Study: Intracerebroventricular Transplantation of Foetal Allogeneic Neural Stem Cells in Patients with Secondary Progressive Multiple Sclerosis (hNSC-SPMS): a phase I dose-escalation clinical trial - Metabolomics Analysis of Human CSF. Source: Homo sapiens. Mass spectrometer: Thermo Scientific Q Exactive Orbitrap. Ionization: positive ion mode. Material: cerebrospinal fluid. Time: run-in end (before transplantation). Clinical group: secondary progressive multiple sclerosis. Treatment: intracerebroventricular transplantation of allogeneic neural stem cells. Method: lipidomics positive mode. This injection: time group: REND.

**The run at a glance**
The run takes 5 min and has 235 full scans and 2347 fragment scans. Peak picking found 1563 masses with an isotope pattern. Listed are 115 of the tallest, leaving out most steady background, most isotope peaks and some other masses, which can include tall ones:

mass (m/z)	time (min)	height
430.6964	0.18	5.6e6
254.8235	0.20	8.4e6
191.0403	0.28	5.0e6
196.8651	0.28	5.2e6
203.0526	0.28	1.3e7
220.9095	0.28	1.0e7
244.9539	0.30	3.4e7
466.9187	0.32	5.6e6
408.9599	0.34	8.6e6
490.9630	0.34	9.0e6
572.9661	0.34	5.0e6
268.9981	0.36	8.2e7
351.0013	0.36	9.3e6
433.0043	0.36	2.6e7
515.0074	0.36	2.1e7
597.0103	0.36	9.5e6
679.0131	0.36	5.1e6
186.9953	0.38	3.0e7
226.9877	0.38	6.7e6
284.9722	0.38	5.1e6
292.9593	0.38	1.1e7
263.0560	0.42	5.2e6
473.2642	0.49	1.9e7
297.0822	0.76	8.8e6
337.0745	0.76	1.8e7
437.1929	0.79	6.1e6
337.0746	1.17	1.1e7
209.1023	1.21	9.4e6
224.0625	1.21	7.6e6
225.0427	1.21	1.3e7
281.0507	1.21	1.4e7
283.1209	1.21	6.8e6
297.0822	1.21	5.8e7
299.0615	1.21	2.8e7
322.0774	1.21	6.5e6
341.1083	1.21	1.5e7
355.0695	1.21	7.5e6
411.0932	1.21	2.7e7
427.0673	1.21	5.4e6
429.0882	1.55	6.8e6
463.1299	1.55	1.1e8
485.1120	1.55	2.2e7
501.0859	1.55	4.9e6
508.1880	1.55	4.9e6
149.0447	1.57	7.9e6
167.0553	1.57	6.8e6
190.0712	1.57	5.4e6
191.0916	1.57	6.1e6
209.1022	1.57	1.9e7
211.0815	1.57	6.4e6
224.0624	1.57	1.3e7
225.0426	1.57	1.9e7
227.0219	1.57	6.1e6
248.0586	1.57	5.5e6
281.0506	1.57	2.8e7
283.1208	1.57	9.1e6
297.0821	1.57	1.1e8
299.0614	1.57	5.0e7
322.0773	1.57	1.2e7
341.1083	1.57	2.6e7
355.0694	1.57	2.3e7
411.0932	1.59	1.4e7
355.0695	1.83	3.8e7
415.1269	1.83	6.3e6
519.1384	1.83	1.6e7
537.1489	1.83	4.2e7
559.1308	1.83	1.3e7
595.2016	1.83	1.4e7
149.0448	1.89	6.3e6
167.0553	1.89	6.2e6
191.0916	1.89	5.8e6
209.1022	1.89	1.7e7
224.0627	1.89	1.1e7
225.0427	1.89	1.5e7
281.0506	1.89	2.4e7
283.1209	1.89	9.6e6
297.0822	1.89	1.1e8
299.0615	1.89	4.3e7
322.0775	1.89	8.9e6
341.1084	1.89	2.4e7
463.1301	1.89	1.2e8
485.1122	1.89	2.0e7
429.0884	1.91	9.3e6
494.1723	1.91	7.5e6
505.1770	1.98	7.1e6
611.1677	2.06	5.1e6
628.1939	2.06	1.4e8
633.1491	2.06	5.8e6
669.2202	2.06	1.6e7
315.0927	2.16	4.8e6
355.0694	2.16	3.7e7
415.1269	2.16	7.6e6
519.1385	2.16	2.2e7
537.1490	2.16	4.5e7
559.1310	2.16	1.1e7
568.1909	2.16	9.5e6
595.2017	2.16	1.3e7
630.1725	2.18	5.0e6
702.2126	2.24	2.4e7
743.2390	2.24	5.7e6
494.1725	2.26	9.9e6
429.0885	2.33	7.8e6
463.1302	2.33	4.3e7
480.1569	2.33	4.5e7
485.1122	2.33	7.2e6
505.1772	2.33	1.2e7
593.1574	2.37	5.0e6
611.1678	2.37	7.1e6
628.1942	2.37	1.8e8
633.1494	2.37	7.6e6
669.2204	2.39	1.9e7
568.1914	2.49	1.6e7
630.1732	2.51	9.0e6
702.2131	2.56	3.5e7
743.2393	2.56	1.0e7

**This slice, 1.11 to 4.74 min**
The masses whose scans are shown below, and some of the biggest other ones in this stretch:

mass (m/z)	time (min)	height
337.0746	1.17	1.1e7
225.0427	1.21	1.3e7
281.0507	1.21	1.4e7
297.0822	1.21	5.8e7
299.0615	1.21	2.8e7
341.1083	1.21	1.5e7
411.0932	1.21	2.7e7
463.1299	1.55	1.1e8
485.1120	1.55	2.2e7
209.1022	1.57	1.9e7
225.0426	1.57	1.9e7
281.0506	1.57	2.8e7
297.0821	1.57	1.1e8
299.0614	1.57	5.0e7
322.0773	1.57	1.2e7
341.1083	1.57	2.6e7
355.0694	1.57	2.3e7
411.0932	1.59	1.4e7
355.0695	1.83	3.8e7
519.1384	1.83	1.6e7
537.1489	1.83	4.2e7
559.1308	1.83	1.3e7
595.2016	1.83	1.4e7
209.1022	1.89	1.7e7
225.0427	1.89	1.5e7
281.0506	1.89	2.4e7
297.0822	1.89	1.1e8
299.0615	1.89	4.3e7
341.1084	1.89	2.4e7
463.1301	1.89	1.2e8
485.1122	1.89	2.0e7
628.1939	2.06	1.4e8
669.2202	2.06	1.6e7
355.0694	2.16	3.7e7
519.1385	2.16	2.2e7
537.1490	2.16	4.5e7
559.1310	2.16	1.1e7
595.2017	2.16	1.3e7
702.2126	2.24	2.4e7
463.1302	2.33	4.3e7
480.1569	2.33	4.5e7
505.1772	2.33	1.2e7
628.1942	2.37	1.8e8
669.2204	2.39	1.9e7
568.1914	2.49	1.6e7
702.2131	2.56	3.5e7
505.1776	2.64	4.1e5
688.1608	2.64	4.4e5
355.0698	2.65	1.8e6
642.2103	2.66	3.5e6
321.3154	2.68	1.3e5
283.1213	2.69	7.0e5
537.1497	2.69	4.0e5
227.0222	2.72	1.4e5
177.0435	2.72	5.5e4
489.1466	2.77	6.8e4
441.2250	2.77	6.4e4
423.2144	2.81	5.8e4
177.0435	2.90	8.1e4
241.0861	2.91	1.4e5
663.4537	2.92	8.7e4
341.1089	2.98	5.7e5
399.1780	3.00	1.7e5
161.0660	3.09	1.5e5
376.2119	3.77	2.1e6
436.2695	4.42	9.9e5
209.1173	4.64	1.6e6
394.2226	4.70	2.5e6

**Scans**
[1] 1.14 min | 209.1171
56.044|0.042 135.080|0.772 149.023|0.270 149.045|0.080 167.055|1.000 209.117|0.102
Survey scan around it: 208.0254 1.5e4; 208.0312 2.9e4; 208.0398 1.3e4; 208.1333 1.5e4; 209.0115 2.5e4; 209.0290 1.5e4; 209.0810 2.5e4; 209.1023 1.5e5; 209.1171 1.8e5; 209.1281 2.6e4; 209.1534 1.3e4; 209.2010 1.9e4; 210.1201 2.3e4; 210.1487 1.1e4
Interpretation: The ion is C12H17O3+. May be an in-source fragment. Some main peaks are unassigned, so the spectrum may be mixed. The spectrum may be mixed.

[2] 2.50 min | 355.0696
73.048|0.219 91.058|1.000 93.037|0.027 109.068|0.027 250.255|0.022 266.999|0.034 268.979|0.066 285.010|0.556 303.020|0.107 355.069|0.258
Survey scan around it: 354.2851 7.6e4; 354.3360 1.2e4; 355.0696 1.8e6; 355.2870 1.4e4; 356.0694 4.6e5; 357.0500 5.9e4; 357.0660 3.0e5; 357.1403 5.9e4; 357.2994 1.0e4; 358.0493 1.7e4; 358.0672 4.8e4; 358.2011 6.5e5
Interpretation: Reads as siloxane background ion. Confidence 0.95.

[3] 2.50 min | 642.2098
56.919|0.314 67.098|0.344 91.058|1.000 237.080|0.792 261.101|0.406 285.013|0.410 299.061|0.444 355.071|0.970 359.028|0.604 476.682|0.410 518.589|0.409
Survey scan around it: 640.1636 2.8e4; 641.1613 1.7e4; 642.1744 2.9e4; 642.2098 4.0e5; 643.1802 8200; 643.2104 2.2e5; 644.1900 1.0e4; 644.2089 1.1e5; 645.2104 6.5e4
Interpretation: Reads as siloxane background ion. Confidence 0.95.

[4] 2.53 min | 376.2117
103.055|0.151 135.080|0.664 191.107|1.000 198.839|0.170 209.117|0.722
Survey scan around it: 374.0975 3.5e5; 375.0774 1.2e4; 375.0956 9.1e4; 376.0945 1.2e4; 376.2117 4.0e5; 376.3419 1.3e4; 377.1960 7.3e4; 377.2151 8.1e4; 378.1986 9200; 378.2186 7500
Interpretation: [M+NH4]+ of C21H26O5, probably Bisphenol A (2,3-dihydroxypropyl) glycidyl ether, CC(C)(c1ccc(OCC(O)CO)cc1)c1ccc(OCC2CO2)cc1. Confidence 0.81. Class: Benzene and substituted derivatives.
Peaks: 209.117 = C12H17O3+ (*C(C)(C)c1ccc(OCC(O)CO)cc1); 191.107 = C12H15O2+ (*C(C)(C)c1ccc(OCC2CO2)cc1); 135.080 = C9H11O+; 103.055 = C8H7+
Chance of each structure for C21H26O5 [M+NH4]+: Bisphenol A (2,3-dihydroxypropyl) glycidyl ether, CC(C)(c1ccc(OCC(O)CO)cc1)c1ccc(OCC2CO2)cc1 (81%); COC(O)COc1ccc(C(C)(C)c2ccc(OCC3CO3)cc2)cc1 (11%); none of these (8%)

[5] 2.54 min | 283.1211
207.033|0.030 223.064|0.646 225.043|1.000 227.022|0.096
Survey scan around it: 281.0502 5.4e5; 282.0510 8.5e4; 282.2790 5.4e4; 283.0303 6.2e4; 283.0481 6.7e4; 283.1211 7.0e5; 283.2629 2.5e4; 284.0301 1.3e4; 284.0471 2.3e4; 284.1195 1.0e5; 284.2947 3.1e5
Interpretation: Reads as siloxane background ion. Confidence 0.95.

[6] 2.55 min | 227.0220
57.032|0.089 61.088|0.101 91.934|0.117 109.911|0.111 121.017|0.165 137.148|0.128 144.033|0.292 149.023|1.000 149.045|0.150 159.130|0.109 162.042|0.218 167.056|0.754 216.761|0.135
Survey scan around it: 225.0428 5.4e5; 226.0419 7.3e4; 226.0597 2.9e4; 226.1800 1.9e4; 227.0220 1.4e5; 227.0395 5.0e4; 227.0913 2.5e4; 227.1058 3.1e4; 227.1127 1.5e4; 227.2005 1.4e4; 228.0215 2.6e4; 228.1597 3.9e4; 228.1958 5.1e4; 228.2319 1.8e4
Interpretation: Reads as siloxane background ion. Confidence 0.95. The spectrum may be mixed.

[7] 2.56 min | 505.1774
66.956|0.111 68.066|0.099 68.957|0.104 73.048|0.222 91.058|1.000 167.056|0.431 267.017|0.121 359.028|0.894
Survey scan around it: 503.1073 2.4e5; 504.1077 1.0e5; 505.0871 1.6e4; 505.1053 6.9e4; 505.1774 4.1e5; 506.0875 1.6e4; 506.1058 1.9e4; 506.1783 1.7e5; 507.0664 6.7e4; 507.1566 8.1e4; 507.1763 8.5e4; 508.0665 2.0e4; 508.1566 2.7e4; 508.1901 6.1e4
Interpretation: Reads as siloxane background ion. Confidence 0.95.

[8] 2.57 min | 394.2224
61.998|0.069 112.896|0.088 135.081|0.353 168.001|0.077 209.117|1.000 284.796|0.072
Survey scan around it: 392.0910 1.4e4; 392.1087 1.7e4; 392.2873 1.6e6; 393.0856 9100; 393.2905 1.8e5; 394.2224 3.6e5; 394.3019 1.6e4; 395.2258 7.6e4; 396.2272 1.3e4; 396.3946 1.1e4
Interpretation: [M+NH4]+ of C21H28O6, probably Bisphenol A bis(2,3-dihydroxypropyl) ether, CC(C)(c1ccc(OCC(O)CO)cc1)c1ccc(OCC(O)CO)cc1. Confidence 0.88.
Peaks: 209.117 = C12H17O3+ (*C(C)(C)c1ccc(OCC(O)CO)cc1); 135.081 = C9H11O+
Chance of each structure for C21H28O6 [M+NH4]+: Bisphenol A bis(2,3-dihydroxypropyl) ether, CC(C)(c1ccc(OCC(O)CO)cc1)c1ccc(OCC(O)CO)cc1 (88%); none of these (12%)

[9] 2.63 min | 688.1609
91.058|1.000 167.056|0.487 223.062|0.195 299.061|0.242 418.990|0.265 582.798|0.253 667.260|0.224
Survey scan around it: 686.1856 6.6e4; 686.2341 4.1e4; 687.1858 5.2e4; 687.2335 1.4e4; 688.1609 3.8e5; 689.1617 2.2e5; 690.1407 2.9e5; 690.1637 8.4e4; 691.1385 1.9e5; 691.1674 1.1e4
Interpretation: Reads as siloxane background ion. A better scan would help confirm this. Confidence 0.93.

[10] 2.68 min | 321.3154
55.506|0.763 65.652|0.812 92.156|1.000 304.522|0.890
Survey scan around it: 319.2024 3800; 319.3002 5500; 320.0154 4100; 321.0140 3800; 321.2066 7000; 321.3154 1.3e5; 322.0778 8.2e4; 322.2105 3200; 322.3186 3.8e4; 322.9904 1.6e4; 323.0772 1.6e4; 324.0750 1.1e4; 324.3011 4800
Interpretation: Best ion formula, uncertain: C22H41O+. A better scan would help confirm this. Some main peaks are unassigned, so the spectrum may be mixed.

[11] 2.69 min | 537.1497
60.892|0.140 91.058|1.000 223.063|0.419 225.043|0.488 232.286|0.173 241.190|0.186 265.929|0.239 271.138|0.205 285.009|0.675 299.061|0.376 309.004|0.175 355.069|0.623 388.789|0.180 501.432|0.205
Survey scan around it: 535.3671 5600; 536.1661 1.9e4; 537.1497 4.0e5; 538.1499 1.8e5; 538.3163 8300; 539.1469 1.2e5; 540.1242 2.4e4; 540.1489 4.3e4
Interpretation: Reads as siloxane background ion. Confidence 0.95.

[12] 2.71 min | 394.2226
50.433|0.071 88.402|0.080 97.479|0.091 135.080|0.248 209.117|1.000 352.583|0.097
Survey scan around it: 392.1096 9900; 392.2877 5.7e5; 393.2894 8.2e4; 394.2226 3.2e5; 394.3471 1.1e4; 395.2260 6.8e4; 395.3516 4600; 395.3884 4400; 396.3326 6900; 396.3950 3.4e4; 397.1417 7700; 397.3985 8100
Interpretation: Bisphenol A bis(2,3-dihydroxypropyl) ether, CC(C)(c1ccc(OCC(O)CO)cc1)c1ccc(OCC(O)CO)cc1; C21H28O6, [M+NH4]+. No standard was run. Confidence 0.97. Class: Benzene and substituted derivatives.
Peaks: 209.117 = C12H17O3+ (*C(C)(C)c1ccc(OCC(O)CO)cc1); 135.080 = C9H11O+
Chance of each structure for C21H28O6 [M+NH4]+: Bisphenol A bis(2,3-dihydroxypropyl) ether, CC(C)(c1ccc(OCC(O)CO)cc1)c1ccc(OCC(O)CO)cc1 (97%); none of these (3%)

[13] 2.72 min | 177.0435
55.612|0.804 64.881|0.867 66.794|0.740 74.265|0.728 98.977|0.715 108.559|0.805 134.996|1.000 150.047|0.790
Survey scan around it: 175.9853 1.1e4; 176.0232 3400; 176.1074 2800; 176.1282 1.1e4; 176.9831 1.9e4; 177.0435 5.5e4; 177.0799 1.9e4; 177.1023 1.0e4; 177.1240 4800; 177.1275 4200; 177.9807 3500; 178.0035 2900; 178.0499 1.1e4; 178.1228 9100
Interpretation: Reads as calcium adduct ion (CaC5H13O4+). A better scan would help confirm this. Confidence 0.94. The spectrum may be mixed.

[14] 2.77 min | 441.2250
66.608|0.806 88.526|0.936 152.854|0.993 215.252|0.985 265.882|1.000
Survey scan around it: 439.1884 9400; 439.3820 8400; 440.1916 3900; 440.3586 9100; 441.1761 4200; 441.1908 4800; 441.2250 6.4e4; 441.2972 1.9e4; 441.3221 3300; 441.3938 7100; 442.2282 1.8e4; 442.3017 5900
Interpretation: Best ion formula, uncertain: C24H34NaO6+. Another ion of the same compound would help confirm this. Some main peaks are unassigned, so the spectrum may be mixed.

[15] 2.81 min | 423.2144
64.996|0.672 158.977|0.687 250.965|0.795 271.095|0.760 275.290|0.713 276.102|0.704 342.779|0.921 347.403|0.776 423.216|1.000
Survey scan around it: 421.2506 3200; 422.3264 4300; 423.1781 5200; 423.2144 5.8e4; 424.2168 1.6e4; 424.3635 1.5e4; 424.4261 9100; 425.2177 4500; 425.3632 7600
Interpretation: The ion is C24H32NaO5+. Another ion of the same compound would help confirm this. Some main peaks are unassigned, so the spectrum may be mixed.

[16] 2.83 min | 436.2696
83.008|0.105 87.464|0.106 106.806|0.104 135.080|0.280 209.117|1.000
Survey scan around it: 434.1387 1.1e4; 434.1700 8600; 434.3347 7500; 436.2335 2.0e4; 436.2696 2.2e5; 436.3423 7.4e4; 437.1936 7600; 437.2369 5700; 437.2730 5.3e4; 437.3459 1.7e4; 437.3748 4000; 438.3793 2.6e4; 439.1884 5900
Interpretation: Best ion formula, uncertain: C24H38NO6+. Confidence 0.67.
Peaks: 209.117 = C12H17O3+; 135.080 = C9H11O+

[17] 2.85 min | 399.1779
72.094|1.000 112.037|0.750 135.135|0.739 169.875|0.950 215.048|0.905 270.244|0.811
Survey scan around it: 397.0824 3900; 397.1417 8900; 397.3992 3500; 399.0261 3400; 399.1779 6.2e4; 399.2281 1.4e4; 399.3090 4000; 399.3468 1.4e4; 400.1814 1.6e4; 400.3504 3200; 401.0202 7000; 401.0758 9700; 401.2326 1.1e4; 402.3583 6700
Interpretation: The ion is C21H28NaO6+. Another ion of the same compound would help confirm this.

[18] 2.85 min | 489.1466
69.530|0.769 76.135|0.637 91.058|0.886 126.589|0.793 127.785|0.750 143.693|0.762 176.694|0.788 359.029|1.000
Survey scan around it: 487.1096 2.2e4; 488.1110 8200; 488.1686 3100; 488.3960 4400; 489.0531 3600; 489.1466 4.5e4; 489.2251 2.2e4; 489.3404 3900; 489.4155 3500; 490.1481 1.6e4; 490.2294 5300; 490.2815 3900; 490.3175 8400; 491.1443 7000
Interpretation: Reads as siloxane background ion. Confidence 0.95.

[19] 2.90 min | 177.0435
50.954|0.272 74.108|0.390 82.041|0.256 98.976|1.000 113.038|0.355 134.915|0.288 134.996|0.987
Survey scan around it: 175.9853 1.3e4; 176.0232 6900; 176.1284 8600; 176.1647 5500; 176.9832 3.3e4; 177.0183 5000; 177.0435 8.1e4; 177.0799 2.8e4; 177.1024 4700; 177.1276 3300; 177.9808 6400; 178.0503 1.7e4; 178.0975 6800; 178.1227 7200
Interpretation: Reads as calcium adduct ion (CaC5H13O4+). A better scan would help confirm this. Confidence 0.94.

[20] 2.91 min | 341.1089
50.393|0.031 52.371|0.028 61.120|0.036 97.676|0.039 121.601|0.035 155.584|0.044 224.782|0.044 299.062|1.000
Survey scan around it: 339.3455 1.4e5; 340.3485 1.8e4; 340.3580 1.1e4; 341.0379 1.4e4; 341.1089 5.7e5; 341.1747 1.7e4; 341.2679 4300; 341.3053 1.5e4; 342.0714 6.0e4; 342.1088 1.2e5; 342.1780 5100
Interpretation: Reads as siloxane background ion. A better scan would help confirm this. Confidence 0.93.

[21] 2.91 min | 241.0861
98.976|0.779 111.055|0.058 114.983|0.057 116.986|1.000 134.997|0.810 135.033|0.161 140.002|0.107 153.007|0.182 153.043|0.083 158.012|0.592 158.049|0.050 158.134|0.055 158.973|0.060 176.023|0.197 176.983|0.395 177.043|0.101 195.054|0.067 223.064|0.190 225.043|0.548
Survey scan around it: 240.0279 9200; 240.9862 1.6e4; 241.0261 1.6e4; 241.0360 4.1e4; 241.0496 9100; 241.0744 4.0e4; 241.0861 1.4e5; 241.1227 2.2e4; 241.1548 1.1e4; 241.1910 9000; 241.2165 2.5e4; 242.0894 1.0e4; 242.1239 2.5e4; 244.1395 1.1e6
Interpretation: Reads as calcium adduct ion (CaC9H17N2O3+). Confidence 0.76. The spectrum may be mixed.

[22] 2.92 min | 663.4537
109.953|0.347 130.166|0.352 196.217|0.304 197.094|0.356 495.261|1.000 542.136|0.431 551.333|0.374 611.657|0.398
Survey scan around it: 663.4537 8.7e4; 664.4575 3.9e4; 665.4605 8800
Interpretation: Best ion formula, uncertain: C42H64O4P+.

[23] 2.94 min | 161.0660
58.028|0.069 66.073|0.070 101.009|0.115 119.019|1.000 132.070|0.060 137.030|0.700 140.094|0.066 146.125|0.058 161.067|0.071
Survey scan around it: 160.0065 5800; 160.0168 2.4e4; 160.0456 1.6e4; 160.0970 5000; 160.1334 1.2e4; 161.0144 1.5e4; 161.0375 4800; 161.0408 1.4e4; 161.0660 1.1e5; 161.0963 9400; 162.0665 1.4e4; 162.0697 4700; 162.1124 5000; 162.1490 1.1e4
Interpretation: Reads as magnesium adduct ion (MgC5H13O4+). Confidence 0.81.

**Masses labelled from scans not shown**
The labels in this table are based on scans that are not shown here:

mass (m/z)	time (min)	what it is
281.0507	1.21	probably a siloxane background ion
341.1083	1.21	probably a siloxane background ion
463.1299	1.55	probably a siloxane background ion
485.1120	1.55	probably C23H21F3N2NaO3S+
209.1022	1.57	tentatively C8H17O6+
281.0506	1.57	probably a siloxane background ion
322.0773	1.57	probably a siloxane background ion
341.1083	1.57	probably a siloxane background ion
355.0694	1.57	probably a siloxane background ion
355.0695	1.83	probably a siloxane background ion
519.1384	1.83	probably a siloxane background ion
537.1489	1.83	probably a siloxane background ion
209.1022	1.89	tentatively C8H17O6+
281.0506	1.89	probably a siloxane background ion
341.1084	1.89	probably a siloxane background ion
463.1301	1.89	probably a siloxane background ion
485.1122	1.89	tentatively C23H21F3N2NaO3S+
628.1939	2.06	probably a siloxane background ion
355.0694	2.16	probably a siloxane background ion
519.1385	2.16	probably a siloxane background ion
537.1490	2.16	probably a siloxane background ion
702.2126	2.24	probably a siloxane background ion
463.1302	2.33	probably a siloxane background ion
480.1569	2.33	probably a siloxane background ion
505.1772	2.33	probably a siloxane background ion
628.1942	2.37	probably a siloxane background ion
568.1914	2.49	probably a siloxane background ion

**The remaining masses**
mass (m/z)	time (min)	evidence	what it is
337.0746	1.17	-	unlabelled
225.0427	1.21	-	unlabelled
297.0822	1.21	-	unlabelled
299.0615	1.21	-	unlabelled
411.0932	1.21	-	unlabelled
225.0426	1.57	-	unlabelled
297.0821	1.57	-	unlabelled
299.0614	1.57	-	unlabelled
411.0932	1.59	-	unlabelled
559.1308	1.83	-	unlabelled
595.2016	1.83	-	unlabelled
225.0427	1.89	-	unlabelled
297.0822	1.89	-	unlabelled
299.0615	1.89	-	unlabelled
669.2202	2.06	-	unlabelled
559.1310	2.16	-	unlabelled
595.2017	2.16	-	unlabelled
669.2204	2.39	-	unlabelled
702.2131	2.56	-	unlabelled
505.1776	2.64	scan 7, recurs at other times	probably a siloxane background ion (perhaps background, or a peak's tail)
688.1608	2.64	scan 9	probably a siloxane background ion
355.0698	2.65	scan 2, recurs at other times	probably a siloxane background ion (perhaps background, or a peak's tail)
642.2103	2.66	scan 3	probably a siloxane background ion
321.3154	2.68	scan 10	tentatively C22H41O+ (the spectrum may be mixed)
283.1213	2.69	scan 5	probably a siloxane background ion
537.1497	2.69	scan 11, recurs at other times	probably a siloxane background ion (perhaps background, or a peak's tail)
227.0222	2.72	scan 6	probably a siloxane background ion
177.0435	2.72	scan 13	probably a calcium adduct ion
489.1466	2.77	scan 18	probably a siloxane background ion
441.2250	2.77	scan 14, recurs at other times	tentatively C24H34NaO6+ (the spectrum may be mixed) (perhaps background, or a peak's tail)
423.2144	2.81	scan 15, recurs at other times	probably C24H32NaO5+ (the spectrum may be mixed) (perhaps background, or a peak's tail)
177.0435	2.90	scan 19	probably a calcium adduct ion
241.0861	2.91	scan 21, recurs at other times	probably a calcium adduct ion (perhaps background, or a peak's tail)
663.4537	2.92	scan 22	tentatively C42H64O4P+
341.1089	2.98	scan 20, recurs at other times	probably a siloxane background ion (perhaps background, or a peak's tail)
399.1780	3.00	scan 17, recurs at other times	probably C21H28NaO6+ (perhaps background, or a peak's tail)
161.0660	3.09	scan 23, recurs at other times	probably a magnesium adduct ion (perhaps background, or a peak's tail)
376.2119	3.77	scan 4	likely Bisphenol A (2,3-dihydroxypropyl) glycidyl ether, C21H26O5 [M+NH4]+, usually a lab contaminant
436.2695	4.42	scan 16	tentatively C24H38NO6+
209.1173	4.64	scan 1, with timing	C12H17O3+, probably an in-source fragment of the molecule that gives 394.2226 (likely Bisphenol A bis(2,3-dihydroxypropyl) ether), usually a lab contaminant
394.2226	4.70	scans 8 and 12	likely Bisphenol A bis(2,3-dihydroxypropyl) ether, C21H28O6 [M+NH4]+, usually a lab contaminant

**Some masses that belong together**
- At 4.70 min, 2 masses probably come from one molecule, likely Bisphenol A bis(2,3-dihydroxypropyl) ether (C21H28O6), usually a lab contaminant: 394.2226 [M+NH4]+ and 209.1173 fragment.